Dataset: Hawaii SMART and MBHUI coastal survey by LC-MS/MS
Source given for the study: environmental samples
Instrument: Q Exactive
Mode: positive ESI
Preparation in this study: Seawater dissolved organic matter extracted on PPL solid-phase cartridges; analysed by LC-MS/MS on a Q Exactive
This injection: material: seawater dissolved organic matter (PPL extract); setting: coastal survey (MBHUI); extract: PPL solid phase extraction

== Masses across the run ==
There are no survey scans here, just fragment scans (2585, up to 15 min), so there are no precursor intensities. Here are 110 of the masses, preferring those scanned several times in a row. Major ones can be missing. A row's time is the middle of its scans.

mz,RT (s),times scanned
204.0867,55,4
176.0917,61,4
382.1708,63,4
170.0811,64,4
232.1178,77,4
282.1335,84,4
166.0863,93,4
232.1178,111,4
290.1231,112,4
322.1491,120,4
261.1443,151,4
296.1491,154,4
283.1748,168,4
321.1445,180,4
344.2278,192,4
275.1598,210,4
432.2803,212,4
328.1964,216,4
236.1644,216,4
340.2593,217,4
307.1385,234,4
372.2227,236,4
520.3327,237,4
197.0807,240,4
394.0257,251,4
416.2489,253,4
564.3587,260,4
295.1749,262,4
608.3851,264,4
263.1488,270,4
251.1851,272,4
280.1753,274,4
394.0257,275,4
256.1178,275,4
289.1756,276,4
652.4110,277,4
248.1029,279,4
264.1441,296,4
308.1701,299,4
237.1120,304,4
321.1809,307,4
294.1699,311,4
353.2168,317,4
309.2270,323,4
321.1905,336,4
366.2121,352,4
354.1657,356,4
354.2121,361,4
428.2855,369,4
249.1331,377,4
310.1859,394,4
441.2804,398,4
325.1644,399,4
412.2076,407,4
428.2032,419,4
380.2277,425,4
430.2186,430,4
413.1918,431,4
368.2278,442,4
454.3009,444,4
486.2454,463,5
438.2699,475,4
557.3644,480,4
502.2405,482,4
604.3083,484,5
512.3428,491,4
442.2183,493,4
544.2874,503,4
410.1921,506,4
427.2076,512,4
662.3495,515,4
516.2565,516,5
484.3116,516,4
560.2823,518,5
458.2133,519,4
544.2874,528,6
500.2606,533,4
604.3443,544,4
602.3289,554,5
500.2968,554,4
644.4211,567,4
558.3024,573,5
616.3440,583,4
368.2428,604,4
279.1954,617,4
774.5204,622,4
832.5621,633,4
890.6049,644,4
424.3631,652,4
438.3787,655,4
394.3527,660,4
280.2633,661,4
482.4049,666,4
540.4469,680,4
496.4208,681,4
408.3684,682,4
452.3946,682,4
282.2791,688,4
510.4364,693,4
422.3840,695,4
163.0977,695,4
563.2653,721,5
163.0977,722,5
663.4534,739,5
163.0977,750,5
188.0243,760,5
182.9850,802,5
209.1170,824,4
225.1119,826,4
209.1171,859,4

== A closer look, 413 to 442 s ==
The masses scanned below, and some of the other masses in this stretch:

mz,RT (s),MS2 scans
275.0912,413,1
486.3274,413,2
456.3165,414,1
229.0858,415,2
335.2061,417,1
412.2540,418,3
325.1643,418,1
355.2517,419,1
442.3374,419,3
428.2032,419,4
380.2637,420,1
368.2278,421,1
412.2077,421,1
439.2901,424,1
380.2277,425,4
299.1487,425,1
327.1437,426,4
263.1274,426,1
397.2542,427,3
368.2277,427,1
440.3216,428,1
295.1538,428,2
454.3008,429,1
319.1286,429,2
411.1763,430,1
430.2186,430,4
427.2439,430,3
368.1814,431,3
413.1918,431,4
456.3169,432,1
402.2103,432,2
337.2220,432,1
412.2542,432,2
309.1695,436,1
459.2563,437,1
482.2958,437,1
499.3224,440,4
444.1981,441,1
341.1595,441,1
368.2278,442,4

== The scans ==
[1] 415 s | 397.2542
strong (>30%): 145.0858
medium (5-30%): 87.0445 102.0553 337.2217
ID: Low-mass fragments fit 102.0553 C4H8NO2+, 87.0445 C4H7O2+.

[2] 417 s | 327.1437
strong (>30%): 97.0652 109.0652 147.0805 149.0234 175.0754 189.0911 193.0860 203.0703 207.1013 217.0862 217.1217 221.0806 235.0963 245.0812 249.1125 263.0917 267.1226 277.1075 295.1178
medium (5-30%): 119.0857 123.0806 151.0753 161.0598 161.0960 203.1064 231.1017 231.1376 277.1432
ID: C16H23O7+; most likely C16H22O7 as [M+H]+. No structure assigned.
Assigned peaks:
  97.0652 C6H9O+
  109.0652 C7H9O+
  119.0857 C9H11+
  123.0806 C8H11O+
  147.0805 C10H11O+
  149.0234 C8H5O3+
  151.0753 C9H11O2+
  161.0598 C10H9O2+
  161.0960 C11H13O+
  175.0754 C11H11O2+
  189.0911 C12H13O2+
  193.0860 C11H13O3+
  203.1064 C13H15O2+
  207.1013 C12H15O3+
  217.0862 C13H13O3+
  221.0806 C12H13O4+
  231.1017 C14H15O3+
  235.0963 C13H15O4+ loss of C3H8O3
  245.0812 C14H13O4+
  249.1125 C14H17O4+ loss of C2H6O3
  263.0917 C14H15O5+
  267.1226 C14H19O5+ loss of C2H4O2
  277.1075 C15H17O5+
  295.1178 C15H19O6+ loss of CH4O

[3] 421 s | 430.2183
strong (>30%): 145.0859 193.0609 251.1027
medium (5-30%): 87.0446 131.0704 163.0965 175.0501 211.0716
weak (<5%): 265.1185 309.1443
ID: Candidate ion formulas, none certain: C19H32N3O8+ 0.53. Top candidate: [M+H]+ of C19H31N3O8. If C19H32N3O8+: assigned ions: 265.1185 C13H17N2O4+, 251.1027 C12H15N2O4+, 211.0716 C9H11N2O4+, 193.0609 C9H9N2O3+, 175.0501 C9H7N2O2+, 163.0965 C7H15O4+, 145.0859 C7H13O3+, 131.0704 C6H11O3+, 87.0446 C4H7O2+.

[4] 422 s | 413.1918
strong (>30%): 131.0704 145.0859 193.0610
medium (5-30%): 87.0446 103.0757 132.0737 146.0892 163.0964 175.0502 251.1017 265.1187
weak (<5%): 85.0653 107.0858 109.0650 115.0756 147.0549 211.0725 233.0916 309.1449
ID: Low-mass fragments fit 145.0859 C7H13O3+, 131.0704 C6H11O3+, 103.0757 C5H11O2+, 87.0446 C4H7O2+.

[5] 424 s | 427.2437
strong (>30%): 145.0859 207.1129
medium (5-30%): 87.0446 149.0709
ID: Candidate ion formulas, none certain: C21H35N2O7+ 0.55. Top candidate: [M+H]+ of C21H34N2O7. If C21H35N2O7+: assigned product ions: 207.1129 C11H15N2O2+, 149.0709 C8H9N2O+, 145.0859 C7H13O3+, 87.0446 C4H7O2+.

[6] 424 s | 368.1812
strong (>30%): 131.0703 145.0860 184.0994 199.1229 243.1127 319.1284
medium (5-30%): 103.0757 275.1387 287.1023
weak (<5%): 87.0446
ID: Low-mass fragments fit 145.0860 C7H13O3+, 131.0703 C6H11O3+, 103.0757 C5H11O2+.

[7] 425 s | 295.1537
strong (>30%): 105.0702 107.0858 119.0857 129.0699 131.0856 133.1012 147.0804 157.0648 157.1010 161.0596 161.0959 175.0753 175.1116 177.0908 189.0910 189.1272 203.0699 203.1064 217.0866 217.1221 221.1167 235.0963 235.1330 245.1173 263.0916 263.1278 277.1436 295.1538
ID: C16H23O5+; most likely C16H22O5 as [M+H]+. No structure assigned.
Assigned peaks:
  105.0702 C8H9+
  107.0858 C8H11+
  119.0857 C9H11+
  129.0699 C10H9+
  131.0856 C10H11+
  133.1012 C10H13+
  147.0804 C10H11O+
  157.0648 C11H9O+
  157.1010 C12H13+
  161.0596 C10H9O2+
  161.0959 C11H13O+
  175.0753 C11H11O2+
  175.1116 C12H15O+
  177.0908 C11H13O2+
  189.0910 C12H13O2+
  189.1272 C13H17O+
  203.1064 C13H15O2+ loss of C3H8O3
  217.0866 C13H13O3+
  217.1221 C14H17O2+ loss of C2H6O3
  235.0963 C13H15O4+ loss of C3H8O
  235.1330 C14H19O3+ loss of C2H4O2
  245.1173 C15H17O3+
  263.1278 C15H19O4+ loss of CH4O
  277.1436 C16H21O4+ loss of H2O
  295.1538 precursor

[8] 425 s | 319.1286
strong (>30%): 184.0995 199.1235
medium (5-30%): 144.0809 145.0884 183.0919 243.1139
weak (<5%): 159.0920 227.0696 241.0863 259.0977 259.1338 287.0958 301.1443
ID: Reads as calcium adduct ion (CaC10H23N4O5+).

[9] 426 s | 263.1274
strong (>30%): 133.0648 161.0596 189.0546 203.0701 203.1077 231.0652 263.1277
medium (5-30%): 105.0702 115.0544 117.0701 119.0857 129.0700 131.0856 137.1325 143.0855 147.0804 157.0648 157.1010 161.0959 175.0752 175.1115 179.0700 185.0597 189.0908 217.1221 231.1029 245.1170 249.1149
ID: Composition C15H19O4+; not identified further.
Assigned peaks:
  105.0702 C8H9+
  115.0544 C9H7+
  117.0701 C9H9+
  119.0857 C9H11+
  129.0700 C10H9+
  131.0856 C10H11+
  133.0648 C9H9O+
  143.0855 C11H11+
  147.0804 C10H11O+
  157.0648 C11H9O+
  157.1010 C12H13+
  161.0596 C10H9O2+
  161.0959 C11H13O+
  175.0752 C11H11O2+ loss of C4H8O2
  175.1115 C12H15O+ loss of C3H4O3
  179.0700 C10H11O3+ loss of C5H8O
  185.0597 C12H9O2+
  189.0546 C11H9O3+ loss of C4H10O
  189.0908 C12H13O2+ loss of C3H6O2
  203.0701 C12H11O3+ loss of C3H8O
  203.1077 C13H15O2+ loss of C2H4O2
  217.1221 C14H17O2+ loss of CH2O2
  231.1029 C14H15O3+ loss of CH4O
  263.1277 precursor

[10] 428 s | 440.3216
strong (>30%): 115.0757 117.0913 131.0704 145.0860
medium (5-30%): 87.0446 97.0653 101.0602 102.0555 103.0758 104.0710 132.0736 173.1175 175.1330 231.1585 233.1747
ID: C21H46NO8+; most likely C21H42O8 as [M+NH4]+. No structure assigned. Likely class: Organooxygen compounds. A better scan would help confirm this.
Candidates for C21H42O8 [M+NH4]+, with the chance of each:
  CC(O)COC(C)COC(C)COC(C)COC(C)COC(C)COCC1CO1 (in silico) 0.11
  not listed 0.89
Assigned peaks:
  87.0446 C4H7O2+
  97.0653 C6H9O+
  101.0602 C5H9O2+
  103.0758 C5H11O2+
  115.0757 C6H11O2+
  117.0913 C6H13O2+
  131.0704 C6H11O3+
  145.0860 C7H13O3+
  173.1175 C9H17O3+
  175.1330 C9H19O3+
  233.1747 C12H25O4+

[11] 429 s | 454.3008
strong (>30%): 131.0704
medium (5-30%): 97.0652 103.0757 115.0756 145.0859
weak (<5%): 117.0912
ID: Ion formula probably C21H44NO9+.
Assigned peaks:
  97.0652 C6H9O+
  103.0757 C5H11O2+
  115.0756 C6H11O2+
  117.0912 C6H13O2+
  131.0704 C6H11O3+
  145.0859 C7H13O3+

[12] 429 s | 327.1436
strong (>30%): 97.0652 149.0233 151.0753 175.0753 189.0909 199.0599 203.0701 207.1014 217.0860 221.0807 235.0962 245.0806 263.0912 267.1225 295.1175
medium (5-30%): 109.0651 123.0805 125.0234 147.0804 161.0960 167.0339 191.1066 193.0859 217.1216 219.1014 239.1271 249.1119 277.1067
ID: C16H23O7+; most likely C16H22O7 as [M+H]+. No structure assigned.
Assigned peaks:
  97.0652 C6H9O+
  109.0651 C7H9O+
  123.0805 C8H11O+
  125.0234 C6H5O3+
  147.0804 C10H11O+
  149.0233 C8H5O3+
  151.0753 C9H11O2+
  161.0960 C11H13O+
  167.0339 C8H7O4+
  175.0753 C11H11O2+
  189.0909 C12H13O2+
  191.1066 C12H15O2+
  193.0859 C11H13O3+
  199.0599 C9H11O5+
  207.1014 C12H15O3+
  217.0860 C13H13O3+
  219.1014 C13H15O3+
  221.0807 C12H13O4+
  245.0806 C14H13O4+
  249.1119 C14H17O4+ loss of C2H6O3

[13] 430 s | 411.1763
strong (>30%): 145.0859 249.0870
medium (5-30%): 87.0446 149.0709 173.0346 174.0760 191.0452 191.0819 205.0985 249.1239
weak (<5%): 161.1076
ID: Precursor loses C6H10O5 to 249.1239. Low-mass fragments fit 145.0859 C7H13O3+, 87.0446 C4H7O2+.

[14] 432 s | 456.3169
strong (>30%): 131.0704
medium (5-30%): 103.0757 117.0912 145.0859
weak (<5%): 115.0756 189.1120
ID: C21H46NO9+; most likely C21H42O9 as [M+NH4]+. No structure assigned.
Assigned peaks:
  103.0757 C5H11O2+
  115.0756 C6H11O2+
  117.0912 C6H13O2+
  131.0704 C6H11O3+
  145.0859 C7H13O3+
  189.1120 C9H17O4+

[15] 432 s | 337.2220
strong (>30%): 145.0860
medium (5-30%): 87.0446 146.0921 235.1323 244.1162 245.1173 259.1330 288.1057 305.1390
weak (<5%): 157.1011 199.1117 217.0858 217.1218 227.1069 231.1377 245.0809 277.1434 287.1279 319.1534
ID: Low-mass fragments fit 145.0860 C7H13O3+, 87.0446 C4H7O2+. Candidate ion formulas, none certain: C16H33O7+ 0.14.

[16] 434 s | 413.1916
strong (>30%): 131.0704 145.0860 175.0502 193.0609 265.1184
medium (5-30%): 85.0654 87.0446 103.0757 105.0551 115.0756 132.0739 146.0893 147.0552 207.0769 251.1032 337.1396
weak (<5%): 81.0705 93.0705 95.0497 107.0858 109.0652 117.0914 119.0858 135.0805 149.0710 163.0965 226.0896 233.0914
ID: Candidate ion formulas, none certain: C19H29N2O8+ 0.61. If C19H29N2O8+: fragment formulas: 337.1396 C16H21N2O6+, 265.1184 C13H17N2O4+, 251.1032 C12H15N2O4+, 207.0769 C10H11N2O3+, 193.0609 C9H9N2O3+, 175.0502 C9H7N2O2+, 163.0965 C7H15O4+, 149.0710 C8H9N2O+, 147.0552 C8H7N2O+, 145.0860 C7H13O3+, 135.0805 C9H11O+, 131.0704 C6H11O3+, 119.0858 C9H11+, 117.0914 C6H13O2+, 115.0756 C6H11O2+, 109.0652 C7H9O+, 107.0858 C8H11+, 105.0551 C4H9O3+, 103.0757 C5H11O2+, 95.0497 C6H7O+, 93.0705 C7H9+, 87.0446 C4H7O2+, 85.0654 C5H9O+, 81.0705 C6H9+.

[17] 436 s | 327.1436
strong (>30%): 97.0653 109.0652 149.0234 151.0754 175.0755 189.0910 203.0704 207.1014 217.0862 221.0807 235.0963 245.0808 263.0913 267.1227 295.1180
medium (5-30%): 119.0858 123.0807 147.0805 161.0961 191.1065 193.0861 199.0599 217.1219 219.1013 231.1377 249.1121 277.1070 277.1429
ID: C16H23O7+; most likely C16H22O7 as [M+H]+. No structure assigned.
Assigned peaks:
  97.0653 C6H9O+
  109.0652 C7H9O+
  119.0858 C9H11+
  123.0807 C8H11O+
  147.0805 C10H11O+
  149.0234 C8H5O3+
  151.0754 C9H11O2+
  161.0961 C11H13O+
  175.0755 C11H11O2+
  189.0910 C12H13O2+
  191.1065 C12H15O2+
  193.0861 C11H13O3+
  199.0599 C9H11O5+
  207.1014 C12H15O3+
  217.0862 C13H13O3+
  219.1013 C13H15O3+
  221.0807 C12H13O4+
  235.0963 C13H15O4+ loss of C3H8O3
  245.0808 C14H13O4+
  249.1121 C14H17O4+ loss of C2H6O3
  263.0913 C14H15O5+
  267.1227 C14H19O5+ loss of C2H4O2
  277.1070 C15H17O5+
  295.1180 C15H19O6+ loss of CH4O

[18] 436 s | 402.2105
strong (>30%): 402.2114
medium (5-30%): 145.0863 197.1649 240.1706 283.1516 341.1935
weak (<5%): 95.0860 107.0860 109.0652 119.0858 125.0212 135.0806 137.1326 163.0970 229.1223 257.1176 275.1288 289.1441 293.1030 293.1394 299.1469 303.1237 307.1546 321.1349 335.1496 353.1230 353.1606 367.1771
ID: Low-mass fragments fit 163.0970 C7H15O4+, 145.0863 C7H13O3+, 137.1326 C10H17+, 135.0806 C9H11O+, 119.0858 C9H11+, 109.0652 C7H9O+, 107.0860 C8H11+, 95.0860 C7H11+.

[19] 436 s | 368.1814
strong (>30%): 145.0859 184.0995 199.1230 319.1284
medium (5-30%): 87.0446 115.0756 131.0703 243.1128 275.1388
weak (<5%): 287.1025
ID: Low-mass fragments fit 145.0859 C7H13O3+, 131.0703 C6H11O3+, 115.0756 C6H11O2+, 87.0446 C4H7O2+.

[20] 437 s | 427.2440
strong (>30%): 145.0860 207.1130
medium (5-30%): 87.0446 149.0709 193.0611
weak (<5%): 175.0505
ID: Candidate ion formulas, none certain: C21H35N2O7+ 0.57. If C21H35N2O7+: fragment formulas: 207.1130 C11H15N2O2+, 193.0611 C9H9N2O3+, 175.0505 C9H7N2O2+, 149.0709 C8H9N2O+, 145.0860 C7H13O3+, 87.0446 C4H7O2+.

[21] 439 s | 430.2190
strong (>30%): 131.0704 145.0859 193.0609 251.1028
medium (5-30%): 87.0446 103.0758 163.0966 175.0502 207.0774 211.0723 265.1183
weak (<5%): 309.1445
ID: Low-mass fragments fit 145.0859 C7H13O3+, 131.0704 C6H11O3+, 103.0758 C5H11O2+, 87.0446 C4H7O2+.

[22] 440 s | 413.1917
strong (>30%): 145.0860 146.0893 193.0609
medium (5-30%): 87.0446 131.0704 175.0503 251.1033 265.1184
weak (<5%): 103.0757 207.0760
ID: Low-mass fragments fit 145.0860 C7H13O3+, 131.0704 C6H11O3+, 87.0446 C4H7O2+.

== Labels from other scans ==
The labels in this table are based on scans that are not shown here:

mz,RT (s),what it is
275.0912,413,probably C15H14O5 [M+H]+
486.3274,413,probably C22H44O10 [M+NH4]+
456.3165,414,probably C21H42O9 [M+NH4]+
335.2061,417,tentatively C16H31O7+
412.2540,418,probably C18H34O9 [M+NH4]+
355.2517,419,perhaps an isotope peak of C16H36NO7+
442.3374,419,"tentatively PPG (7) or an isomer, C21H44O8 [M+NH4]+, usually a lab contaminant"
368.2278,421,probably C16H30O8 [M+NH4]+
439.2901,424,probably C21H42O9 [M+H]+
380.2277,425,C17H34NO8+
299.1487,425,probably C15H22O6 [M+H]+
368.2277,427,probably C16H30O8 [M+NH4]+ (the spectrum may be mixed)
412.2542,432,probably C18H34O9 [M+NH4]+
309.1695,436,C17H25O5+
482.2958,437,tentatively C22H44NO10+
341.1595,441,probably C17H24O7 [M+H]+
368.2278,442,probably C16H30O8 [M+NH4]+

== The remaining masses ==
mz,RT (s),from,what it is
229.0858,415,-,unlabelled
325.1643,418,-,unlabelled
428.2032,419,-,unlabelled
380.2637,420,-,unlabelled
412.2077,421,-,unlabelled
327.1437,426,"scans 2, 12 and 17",probably C16H22O7 [M+H]+
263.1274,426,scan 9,C15H19O4+
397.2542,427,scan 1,unlabelled
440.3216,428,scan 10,probably C21H42O8 [M+NH4]+
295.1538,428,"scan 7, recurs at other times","probably C16H22O5 [M+H]+ (perhaps background, or a peak's tail)"
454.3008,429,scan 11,tentatively C21H44NO9+
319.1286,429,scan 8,probably a calcium adduct ion
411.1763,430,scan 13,unlabelled
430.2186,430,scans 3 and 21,unlabelled
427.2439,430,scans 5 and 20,unlabelled
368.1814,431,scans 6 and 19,unlabelled
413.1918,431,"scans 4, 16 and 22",unlabelled
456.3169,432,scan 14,probably C21H42O9 [M+NH4]+
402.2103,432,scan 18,unlabelled
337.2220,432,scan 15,unlabelled
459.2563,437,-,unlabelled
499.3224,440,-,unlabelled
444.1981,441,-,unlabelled